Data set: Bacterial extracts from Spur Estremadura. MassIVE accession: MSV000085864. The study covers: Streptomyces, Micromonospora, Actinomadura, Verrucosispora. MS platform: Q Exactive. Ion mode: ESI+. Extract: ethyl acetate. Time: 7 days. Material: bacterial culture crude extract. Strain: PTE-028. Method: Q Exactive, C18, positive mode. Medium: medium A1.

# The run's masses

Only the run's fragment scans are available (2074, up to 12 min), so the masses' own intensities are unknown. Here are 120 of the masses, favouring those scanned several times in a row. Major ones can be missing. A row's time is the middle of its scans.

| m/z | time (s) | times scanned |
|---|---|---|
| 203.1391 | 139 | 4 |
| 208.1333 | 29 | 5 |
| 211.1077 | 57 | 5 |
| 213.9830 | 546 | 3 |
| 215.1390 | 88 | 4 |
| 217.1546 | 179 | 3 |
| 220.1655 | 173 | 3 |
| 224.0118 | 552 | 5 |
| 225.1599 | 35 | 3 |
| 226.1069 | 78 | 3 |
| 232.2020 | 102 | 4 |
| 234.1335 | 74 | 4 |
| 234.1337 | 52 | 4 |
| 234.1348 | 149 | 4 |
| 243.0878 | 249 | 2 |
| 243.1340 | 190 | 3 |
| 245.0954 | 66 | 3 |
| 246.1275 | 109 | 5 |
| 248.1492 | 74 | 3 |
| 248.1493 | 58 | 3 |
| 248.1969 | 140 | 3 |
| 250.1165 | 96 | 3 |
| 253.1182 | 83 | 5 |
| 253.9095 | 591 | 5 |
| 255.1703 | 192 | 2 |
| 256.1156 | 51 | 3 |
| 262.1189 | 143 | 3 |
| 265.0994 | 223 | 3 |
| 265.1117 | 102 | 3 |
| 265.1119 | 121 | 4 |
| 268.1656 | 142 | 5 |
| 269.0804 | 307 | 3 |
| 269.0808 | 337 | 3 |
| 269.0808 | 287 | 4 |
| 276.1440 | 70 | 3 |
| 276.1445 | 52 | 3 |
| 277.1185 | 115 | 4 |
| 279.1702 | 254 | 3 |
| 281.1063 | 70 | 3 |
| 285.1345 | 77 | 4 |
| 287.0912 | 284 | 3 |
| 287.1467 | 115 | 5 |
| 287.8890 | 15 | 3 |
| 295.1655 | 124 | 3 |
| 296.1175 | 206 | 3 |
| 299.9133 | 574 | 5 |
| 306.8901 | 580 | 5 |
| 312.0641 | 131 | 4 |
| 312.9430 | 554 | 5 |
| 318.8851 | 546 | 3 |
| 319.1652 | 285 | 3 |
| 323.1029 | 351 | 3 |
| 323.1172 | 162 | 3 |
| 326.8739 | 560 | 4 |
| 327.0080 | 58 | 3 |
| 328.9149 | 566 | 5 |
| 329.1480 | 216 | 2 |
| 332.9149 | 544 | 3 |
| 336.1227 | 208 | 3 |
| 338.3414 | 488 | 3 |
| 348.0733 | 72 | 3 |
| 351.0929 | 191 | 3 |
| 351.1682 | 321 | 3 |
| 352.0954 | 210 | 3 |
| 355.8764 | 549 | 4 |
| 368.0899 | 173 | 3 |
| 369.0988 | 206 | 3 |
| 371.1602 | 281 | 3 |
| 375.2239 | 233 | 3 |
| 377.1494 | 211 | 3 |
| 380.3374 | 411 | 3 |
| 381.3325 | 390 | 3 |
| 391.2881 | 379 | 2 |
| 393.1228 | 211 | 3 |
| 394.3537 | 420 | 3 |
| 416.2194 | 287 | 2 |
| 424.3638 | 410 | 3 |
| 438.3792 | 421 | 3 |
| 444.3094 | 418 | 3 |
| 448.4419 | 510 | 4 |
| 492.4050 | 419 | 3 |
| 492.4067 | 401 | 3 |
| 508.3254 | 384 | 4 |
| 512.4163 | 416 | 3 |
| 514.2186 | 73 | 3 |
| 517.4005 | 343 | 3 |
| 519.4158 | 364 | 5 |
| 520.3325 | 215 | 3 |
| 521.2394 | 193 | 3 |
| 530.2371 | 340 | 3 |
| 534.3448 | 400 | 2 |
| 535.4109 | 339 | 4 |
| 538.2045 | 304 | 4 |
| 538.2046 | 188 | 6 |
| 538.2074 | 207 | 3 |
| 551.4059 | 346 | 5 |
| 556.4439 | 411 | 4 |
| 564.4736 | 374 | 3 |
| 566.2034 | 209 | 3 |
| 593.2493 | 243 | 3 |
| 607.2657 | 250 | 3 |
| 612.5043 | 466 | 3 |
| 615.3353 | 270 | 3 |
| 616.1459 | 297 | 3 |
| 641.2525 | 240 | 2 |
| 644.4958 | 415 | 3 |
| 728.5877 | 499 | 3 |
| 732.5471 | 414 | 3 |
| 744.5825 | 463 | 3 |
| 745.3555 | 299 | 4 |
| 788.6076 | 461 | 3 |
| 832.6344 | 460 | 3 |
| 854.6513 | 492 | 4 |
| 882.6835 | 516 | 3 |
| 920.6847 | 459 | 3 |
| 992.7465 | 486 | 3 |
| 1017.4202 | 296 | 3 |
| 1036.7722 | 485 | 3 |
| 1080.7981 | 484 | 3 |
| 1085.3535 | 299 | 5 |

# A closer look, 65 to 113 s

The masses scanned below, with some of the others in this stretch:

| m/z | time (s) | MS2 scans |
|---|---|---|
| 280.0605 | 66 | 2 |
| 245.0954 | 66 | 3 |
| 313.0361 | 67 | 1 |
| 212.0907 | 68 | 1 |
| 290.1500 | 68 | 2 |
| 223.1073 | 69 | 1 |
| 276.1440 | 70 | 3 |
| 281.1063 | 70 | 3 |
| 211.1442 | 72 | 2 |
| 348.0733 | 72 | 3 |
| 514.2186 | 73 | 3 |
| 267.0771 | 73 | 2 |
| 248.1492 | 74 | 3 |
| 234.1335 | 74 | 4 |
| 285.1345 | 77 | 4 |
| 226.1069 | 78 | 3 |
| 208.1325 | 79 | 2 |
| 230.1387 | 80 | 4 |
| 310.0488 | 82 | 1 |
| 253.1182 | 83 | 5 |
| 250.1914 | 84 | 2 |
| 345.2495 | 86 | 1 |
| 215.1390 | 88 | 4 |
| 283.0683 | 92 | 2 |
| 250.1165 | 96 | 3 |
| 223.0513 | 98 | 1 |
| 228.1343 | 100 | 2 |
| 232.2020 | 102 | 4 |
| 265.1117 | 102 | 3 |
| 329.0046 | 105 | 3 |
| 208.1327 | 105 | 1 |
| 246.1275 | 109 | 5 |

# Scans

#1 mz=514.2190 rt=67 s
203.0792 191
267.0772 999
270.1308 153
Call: Tentative formulas, best first: C26H32N3O8+ 0.10.

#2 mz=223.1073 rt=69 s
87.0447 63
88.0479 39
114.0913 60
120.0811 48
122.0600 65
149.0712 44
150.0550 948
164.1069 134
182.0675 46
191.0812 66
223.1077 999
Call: Assigned product ions: 191.0812 C10H11N2O2+, 164.1069 C10H14NO+, 150.0550 C8H8NO2+, 122.0600 C7H8NO+, 114.0913 C6H12NO+, 87.0447 C4H7O2+. C11H15N2O3+; most likely C11H14N2O3 as [M+H]+. No structure assigned. Estimated probability 0.71.

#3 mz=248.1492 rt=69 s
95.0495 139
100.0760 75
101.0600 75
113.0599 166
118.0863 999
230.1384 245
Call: Peaks explained: 230.1384 C11H20NO4+, 118.0863 C5H12NO2+, 113.0599 C6H9O2+. C11H22NO5+; most likely C11H21NO5 as [M+H]+. No structure assigned. Estimated probability 0.91.
Possible structures for C11H21NO5 [M+H]+ (probability):
CC(C)(CO)C(O)C(=O)NCCC(=O)CCO 0.06
COC(=O)CCCNC(=O)C(O)C(C)(C)CO 0.05
CC(=O)C(O)CCNC(=O)C(O)C(C)(C)CO 0.04
5-[(2,4-dihydroxy-3,3-dimethylbutanoyl)amino]pentanoic acid, CC(C)(CO)C(O)C(=O)NCCCCC(=O)O (in silico) 0.04
something else 0.81

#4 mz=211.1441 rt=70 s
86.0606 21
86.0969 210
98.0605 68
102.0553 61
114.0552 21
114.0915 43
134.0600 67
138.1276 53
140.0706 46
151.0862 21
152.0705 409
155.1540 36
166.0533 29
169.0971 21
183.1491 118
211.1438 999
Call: Neutral losses: CO to 183.1491, C3H9N to 152.0705. Peaks explained: 152.0705 C8H10NO2+, 86.0969 C5H12N+. [M+H]+ of C11H18N2O2; a weak lead is Cyclo(proline-leucine), CC(C)CC1NC(=O)C2CCCN2C1=O or something close to it. Estimated probability 0.56. Likely class: Carboxylic acids and derivatives.
Possible structures for C11H18N2O2 [M+H]+ (probability):
Cyclo(proline-leucine), CC(C)CC1NC(=O)C2CCCN2C1=O 0.35
something else 0.65

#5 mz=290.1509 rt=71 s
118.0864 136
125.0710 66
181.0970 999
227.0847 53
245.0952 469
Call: Assigned product ions: 181.0970 C9H13N2O2+, 118.0864 C5H12NO2+. C15H20N3O3+; most likely C15H19N3O3 as [M+H]+. No structure assigned. Estimated probability 0.75.

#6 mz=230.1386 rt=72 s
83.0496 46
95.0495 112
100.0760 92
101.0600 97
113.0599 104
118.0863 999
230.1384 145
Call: Assigned product ions: 118.0863 C5H12NO2+, 113.0599 C6H9O2+, 101.0600 C5H9O2+, 95.0495 C6H7O+. Composition C11H20NO4+; not identified further. Estimated probability 1.00.

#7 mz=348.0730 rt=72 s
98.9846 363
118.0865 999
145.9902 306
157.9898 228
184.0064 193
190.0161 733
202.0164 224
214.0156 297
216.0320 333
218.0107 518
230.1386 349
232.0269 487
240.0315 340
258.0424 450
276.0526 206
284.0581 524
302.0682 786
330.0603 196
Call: Probably not a sample metabolite as such: iron adduct ion, FeC12H22NO7+. Estimated probability 0.78.

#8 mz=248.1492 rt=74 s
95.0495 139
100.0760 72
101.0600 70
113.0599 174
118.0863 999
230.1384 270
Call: Assigned ions: 230.1384 C11H20NO4+, 118.0863 C5H12NO2+. C11H22NO5+; most likely C11H21NO5 as [M+H]+. No structure assigned. Estimated probability 0.91.
Possible structures for C11H21NO5 [M+H]+ (probability):
CC(C)(CO)C(O)C(=O)NCCC(=O)CCO 0.05
COC(=O)CCCNC(=O)C(O)C(C)(C)CO 0.05
CC(=O)C(O)CCNC(=O)C(O)C(C)(C)CO 0.04
5-[(2,4-dihydroxy-3,3-dimethylbutanoyl)amino]pentanoic acid, CC(C)(CO)C(O)C(=O)NCCCCC(=O)O (in silico) 0.04
something else 0.82

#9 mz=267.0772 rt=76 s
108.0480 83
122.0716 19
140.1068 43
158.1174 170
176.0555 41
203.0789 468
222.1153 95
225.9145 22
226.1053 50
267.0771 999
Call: Peaks explained: 203.0789 C9H12N2NaO2+, 158.1174 C8H16NO2+, 140.1068 C8H14NO+, 108.0480 C3H10NOS+. Ion formula probably C10H16N2NaO3S+. Estimated probability 0.58.
Possible structures for C10H16N2O3S [M+Na]+ (probability):
Cyclo(L-Pro-OMet), C[S+]([O-])CCC1NC(=O)C2CCCN2C1=O 0.21
something else 0.79

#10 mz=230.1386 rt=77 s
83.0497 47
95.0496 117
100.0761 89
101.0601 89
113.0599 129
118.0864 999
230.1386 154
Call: Assigned ions: 118.0864 C5H12NO2+, 113.0599 C6H9O2+, 101.0601 C5H9O2+, 100.0761 C5H10NO+, 95.0496 C6H7O+, 83.0497 C5H7O+. Composition C11H20NO4+; not identified further. Estimated probability 1.00.

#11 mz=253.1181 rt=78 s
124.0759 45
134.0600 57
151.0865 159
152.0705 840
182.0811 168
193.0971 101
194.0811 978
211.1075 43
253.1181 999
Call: Fragment formulas: 194.0811 C10H12NO3+, 182.0811 C9H12NO3+, 152.0705 C8H10NO2+, 151.0865 C8H11N2O+. C12H17N2O4+; most likely C12H16N2O4 as [M+H]+. No structure assigned. Estimated probability 0.97. Likely class: Pyridines and derivatives.
Possible structures for C12H16N2O4 [M+H]+ (probability):
CC(=O)NCc1c(COC(C)=O)cnc(C)c1O (in silico) 0.20
CC(=O)NCc1c(CO)cnc(C)c1OC(C)=O 0.03
something else 0.77

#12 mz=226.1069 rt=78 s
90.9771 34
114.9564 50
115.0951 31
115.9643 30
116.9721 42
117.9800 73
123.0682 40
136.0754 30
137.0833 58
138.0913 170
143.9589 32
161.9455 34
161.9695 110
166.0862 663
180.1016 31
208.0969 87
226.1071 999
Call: Neutral losses: H2O to 208.0969, C2H4O2 to 166.0862. Fragment formulas: 166.0862 C9H12NO2+, 138.0913 C8H12NO+. C11H16NO4+; most likely C11H15NO4 as [M+H]+. No structure assigned. Estimated probability 0.78.

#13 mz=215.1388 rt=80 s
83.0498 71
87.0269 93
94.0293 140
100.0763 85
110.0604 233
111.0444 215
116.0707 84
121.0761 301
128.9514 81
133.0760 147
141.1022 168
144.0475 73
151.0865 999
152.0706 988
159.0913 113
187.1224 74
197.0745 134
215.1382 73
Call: Fragment formulas: 152.0706 C8H10NO2+, 151.0865 C8H11N2O+, 121.0761 C7H9N2+. Composition C10H19N2O3+; not identified further. Estimated probability 0.92.

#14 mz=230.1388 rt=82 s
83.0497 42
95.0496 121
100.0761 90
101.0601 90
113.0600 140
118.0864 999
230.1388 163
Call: Fragments: 118.0864 C5H12NO2+, 113.0600 C6H9O2+, 100.0761 C5H10NO+, 95.0496 C6H7O+. Composition C11H20NO4+; not identified further. Estimated probability 1.00.

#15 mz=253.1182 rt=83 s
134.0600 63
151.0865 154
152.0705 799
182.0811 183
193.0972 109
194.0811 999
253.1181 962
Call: Peaks explained: 194.0811 C10H12NO3+, 152.0705 C8H10NO2+. C12H17N2O4+; most likely C12H16N2O4 as [M+H]+. No structure assigned. Estimated probability 0.97.
Possible structures for C12H16N2O4 [M+H]+ (probability):
CC(=O)NCc1c(COC(C)=O)cnc(C)c1O (in silico) 0.20
CC(=O)NCc1c(CO)cnc(C)c1OC(C)=O 0.03
something else 0.77

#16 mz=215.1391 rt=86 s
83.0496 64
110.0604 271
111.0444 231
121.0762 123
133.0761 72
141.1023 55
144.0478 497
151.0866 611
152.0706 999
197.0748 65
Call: Fragment formulas: 152.0706 C8H10NO2+, 151.0866 C8H11N2O+. Composition C10H19N2O3+; not identified further. Estimated probability 0.99.

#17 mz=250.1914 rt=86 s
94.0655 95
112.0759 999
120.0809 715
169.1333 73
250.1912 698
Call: Fragment formulas: 169.1333 C9H17N2O+, 120.0809 C8H10N+, 112.0759 C6H10NO+, 94.0655 C6H8N+. Composition C14H24N3O+; not identified further. Estimated probability 0.96.

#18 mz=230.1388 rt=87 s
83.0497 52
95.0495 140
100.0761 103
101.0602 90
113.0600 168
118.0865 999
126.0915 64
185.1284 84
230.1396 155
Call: Fragment formulas: 126.0915 C7H12NO+, 118.0865 C5H12NO2+, 113.0600 C6H9O2+, 101.0602 C5H9O2+, 100.0761 C5H10NO+, 95.0495 C6H7O+. Composition C11H20NO4+; not identified further. Estimated probability 1.00.

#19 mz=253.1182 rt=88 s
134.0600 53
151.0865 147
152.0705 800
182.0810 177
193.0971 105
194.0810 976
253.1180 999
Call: Assigned product ions: 194.0810 C10H12NO3+, 182.0810 C9H12NO3+, 152.0705 C8H10NO2+. C12H17N2O4+; most likely C12H16N2O4 as [M+H]+. No structure assigned. Estimated probability 0.97. Likely class: Pyridines and derivatives.
Possible structures for C12H16N2O4 [M+H]+ (probability):
CC(=O)NCc1c(COC(C)=O)cnc(C)c1O (in silico) 0.20
CC(=O)NCc1c(CO)cnc(C)c1OC(C)=O 0.03
something else 0.77

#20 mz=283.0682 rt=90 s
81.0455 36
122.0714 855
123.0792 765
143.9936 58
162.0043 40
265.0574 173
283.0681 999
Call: Assigned ions: 265.0574 C11H13N4S2+, 162.0043 C5H8NOS2+, 143.9936 C5H6NS2+, 122.0714 C6H8N3+, 81.0455 C4H5N2+. C11H15N4OS2+; most likely C11H14N4OS2 as [M+H]+. No structure assigned. Estimated probability 0.92.
Possible structures for C11H14N4OS2 [M+H]+ (probability):
Cc1ncc(Cn2c(C)c(CO)sc2=S)c(N)n1 (in silico) 0.23
something else 0.77

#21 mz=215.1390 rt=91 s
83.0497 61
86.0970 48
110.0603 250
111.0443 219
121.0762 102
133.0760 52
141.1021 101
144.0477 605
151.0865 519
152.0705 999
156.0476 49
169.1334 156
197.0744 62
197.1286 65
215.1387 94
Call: Fragments: 152.0705 C8H10NO2+, 151.0865 C8H11N2O+, 111.0443 C6H7O2+, 110.0603 C6H8NO+. Composition C10H19N2O3+; not identified further. Estimated probability 0.99.

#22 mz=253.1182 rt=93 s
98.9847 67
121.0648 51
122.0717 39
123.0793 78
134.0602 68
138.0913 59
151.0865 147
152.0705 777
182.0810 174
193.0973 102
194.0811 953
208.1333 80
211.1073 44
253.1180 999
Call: Fragment formulas: 194.0811 C10H12NO3+, 182.0810 C9H12NO3+, 152.0705 C8H10NO2+, 151.0865 C8H11N2O+. C12H17N2O4+; most likely C12H16N2O4 as [M+H]+. No structure assigned. Estimated probability 0.95. Likely class: Pyridines and derivatives.
Possible structures for C12H16N2O4 [M+H]+ (probability):
CC(=O)NCc1c(COC(C)=O)cnc(C)c1O (in silico) 0.20
CC(=O)NCc1c(CO)cnc(C)c1OC(C)=O 0.03
something else 0.77

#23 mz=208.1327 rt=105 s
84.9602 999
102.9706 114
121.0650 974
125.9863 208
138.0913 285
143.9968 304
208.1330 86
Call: Fragments: 138.0913 C8H12NO+, 121.0650 C8H9O+. Composition C12H18NO2+; not identified further. Some main peaks are unassigned, so the spectrum may be mixed.

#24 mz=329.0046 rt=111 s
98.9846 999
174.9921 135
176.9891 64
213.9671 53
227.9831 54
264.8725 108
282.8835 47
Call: Likely inorganic or metal-containing ion. Estimated probability 0.80.

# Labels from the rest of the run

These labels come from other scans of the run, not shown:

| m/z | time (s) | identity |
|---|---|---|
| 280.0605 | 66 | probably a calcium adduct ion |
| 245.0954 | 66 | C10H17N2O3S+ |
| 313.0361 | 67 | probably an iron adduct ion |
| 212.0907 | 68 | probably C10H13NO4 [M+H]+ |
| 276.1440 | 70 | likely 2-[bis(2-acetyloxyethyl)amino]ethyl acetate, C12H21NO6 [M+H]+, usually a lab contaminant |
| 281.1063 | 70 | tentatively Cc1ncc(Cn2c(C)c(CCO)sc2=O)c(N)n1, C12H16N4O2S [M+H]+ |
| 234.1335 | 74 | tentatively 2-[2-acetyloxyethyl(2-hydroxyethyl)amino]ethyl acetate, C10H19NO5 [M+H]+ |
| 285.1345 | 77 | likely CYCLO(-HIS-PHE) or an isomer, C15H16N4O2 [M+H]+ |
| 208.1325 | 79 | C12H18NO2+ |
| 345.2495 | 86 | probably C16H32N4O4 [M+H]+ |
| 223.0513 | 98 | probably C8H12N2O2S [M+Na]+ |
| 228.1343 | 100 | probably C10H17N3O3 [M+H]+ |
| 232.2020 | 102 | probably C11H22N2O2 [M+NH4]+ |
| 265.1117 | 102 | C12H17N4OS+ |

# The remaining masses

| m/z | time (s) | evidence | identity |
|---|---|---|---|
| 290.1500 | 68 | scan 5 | probably C15H19N3O3 [M+H]+ |
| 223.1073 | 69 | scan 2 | probably C11H14N2O3 [M+H]+ |
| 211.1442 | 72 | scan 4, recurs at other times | tentatively Cyclo(proline-leucine) or an isomer, C11H18N2O2 [M+H]+ (perhaps background, or a peak's tail) |
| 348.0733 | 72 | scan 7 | probably an iron adduct ion |
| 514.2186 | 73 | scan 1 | unassigned |
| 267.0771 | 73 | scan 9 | tentatively C10H16N2NaO3S+ |
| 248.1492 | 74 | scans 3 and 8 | probably C11H21NO5 [M+H]+ |
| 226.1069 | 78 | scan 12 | probably C11H15NO4 [M+H]+ |
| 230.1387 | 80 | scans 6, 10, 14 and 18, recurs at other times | C11H20NO4+ (perhaps background, or a peak's tail) |
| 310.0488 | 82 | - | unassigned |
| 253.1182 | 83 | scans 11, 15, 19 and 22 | probably C12H16N2O4 [M+H]+ |
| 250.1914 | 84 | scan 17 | C14H24N3O+ |
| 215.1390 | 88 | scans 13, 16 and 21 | C10H19N2O3+ |
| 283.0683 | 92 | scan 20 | probably C11H14N4OS2 [M+H]+ |
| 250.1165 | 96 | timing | probably [M+Na]+ of the molecule that gives 228.1343 (C10H17N3O3) |
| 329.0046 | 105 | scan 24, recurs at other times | probably an inorganic or metal-containing ion (perhaps background, or a peak's tail) |
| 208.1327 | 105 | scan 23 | probably C12H18NO2+ (the spectrum may be mixed) |
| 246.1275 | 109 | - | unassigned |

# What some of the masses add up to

- At 100 s, 2 masses probably come from one molecule, C10H17N3O3: 228.1343 [M+H]+ and 250.1165 [M+Na]+.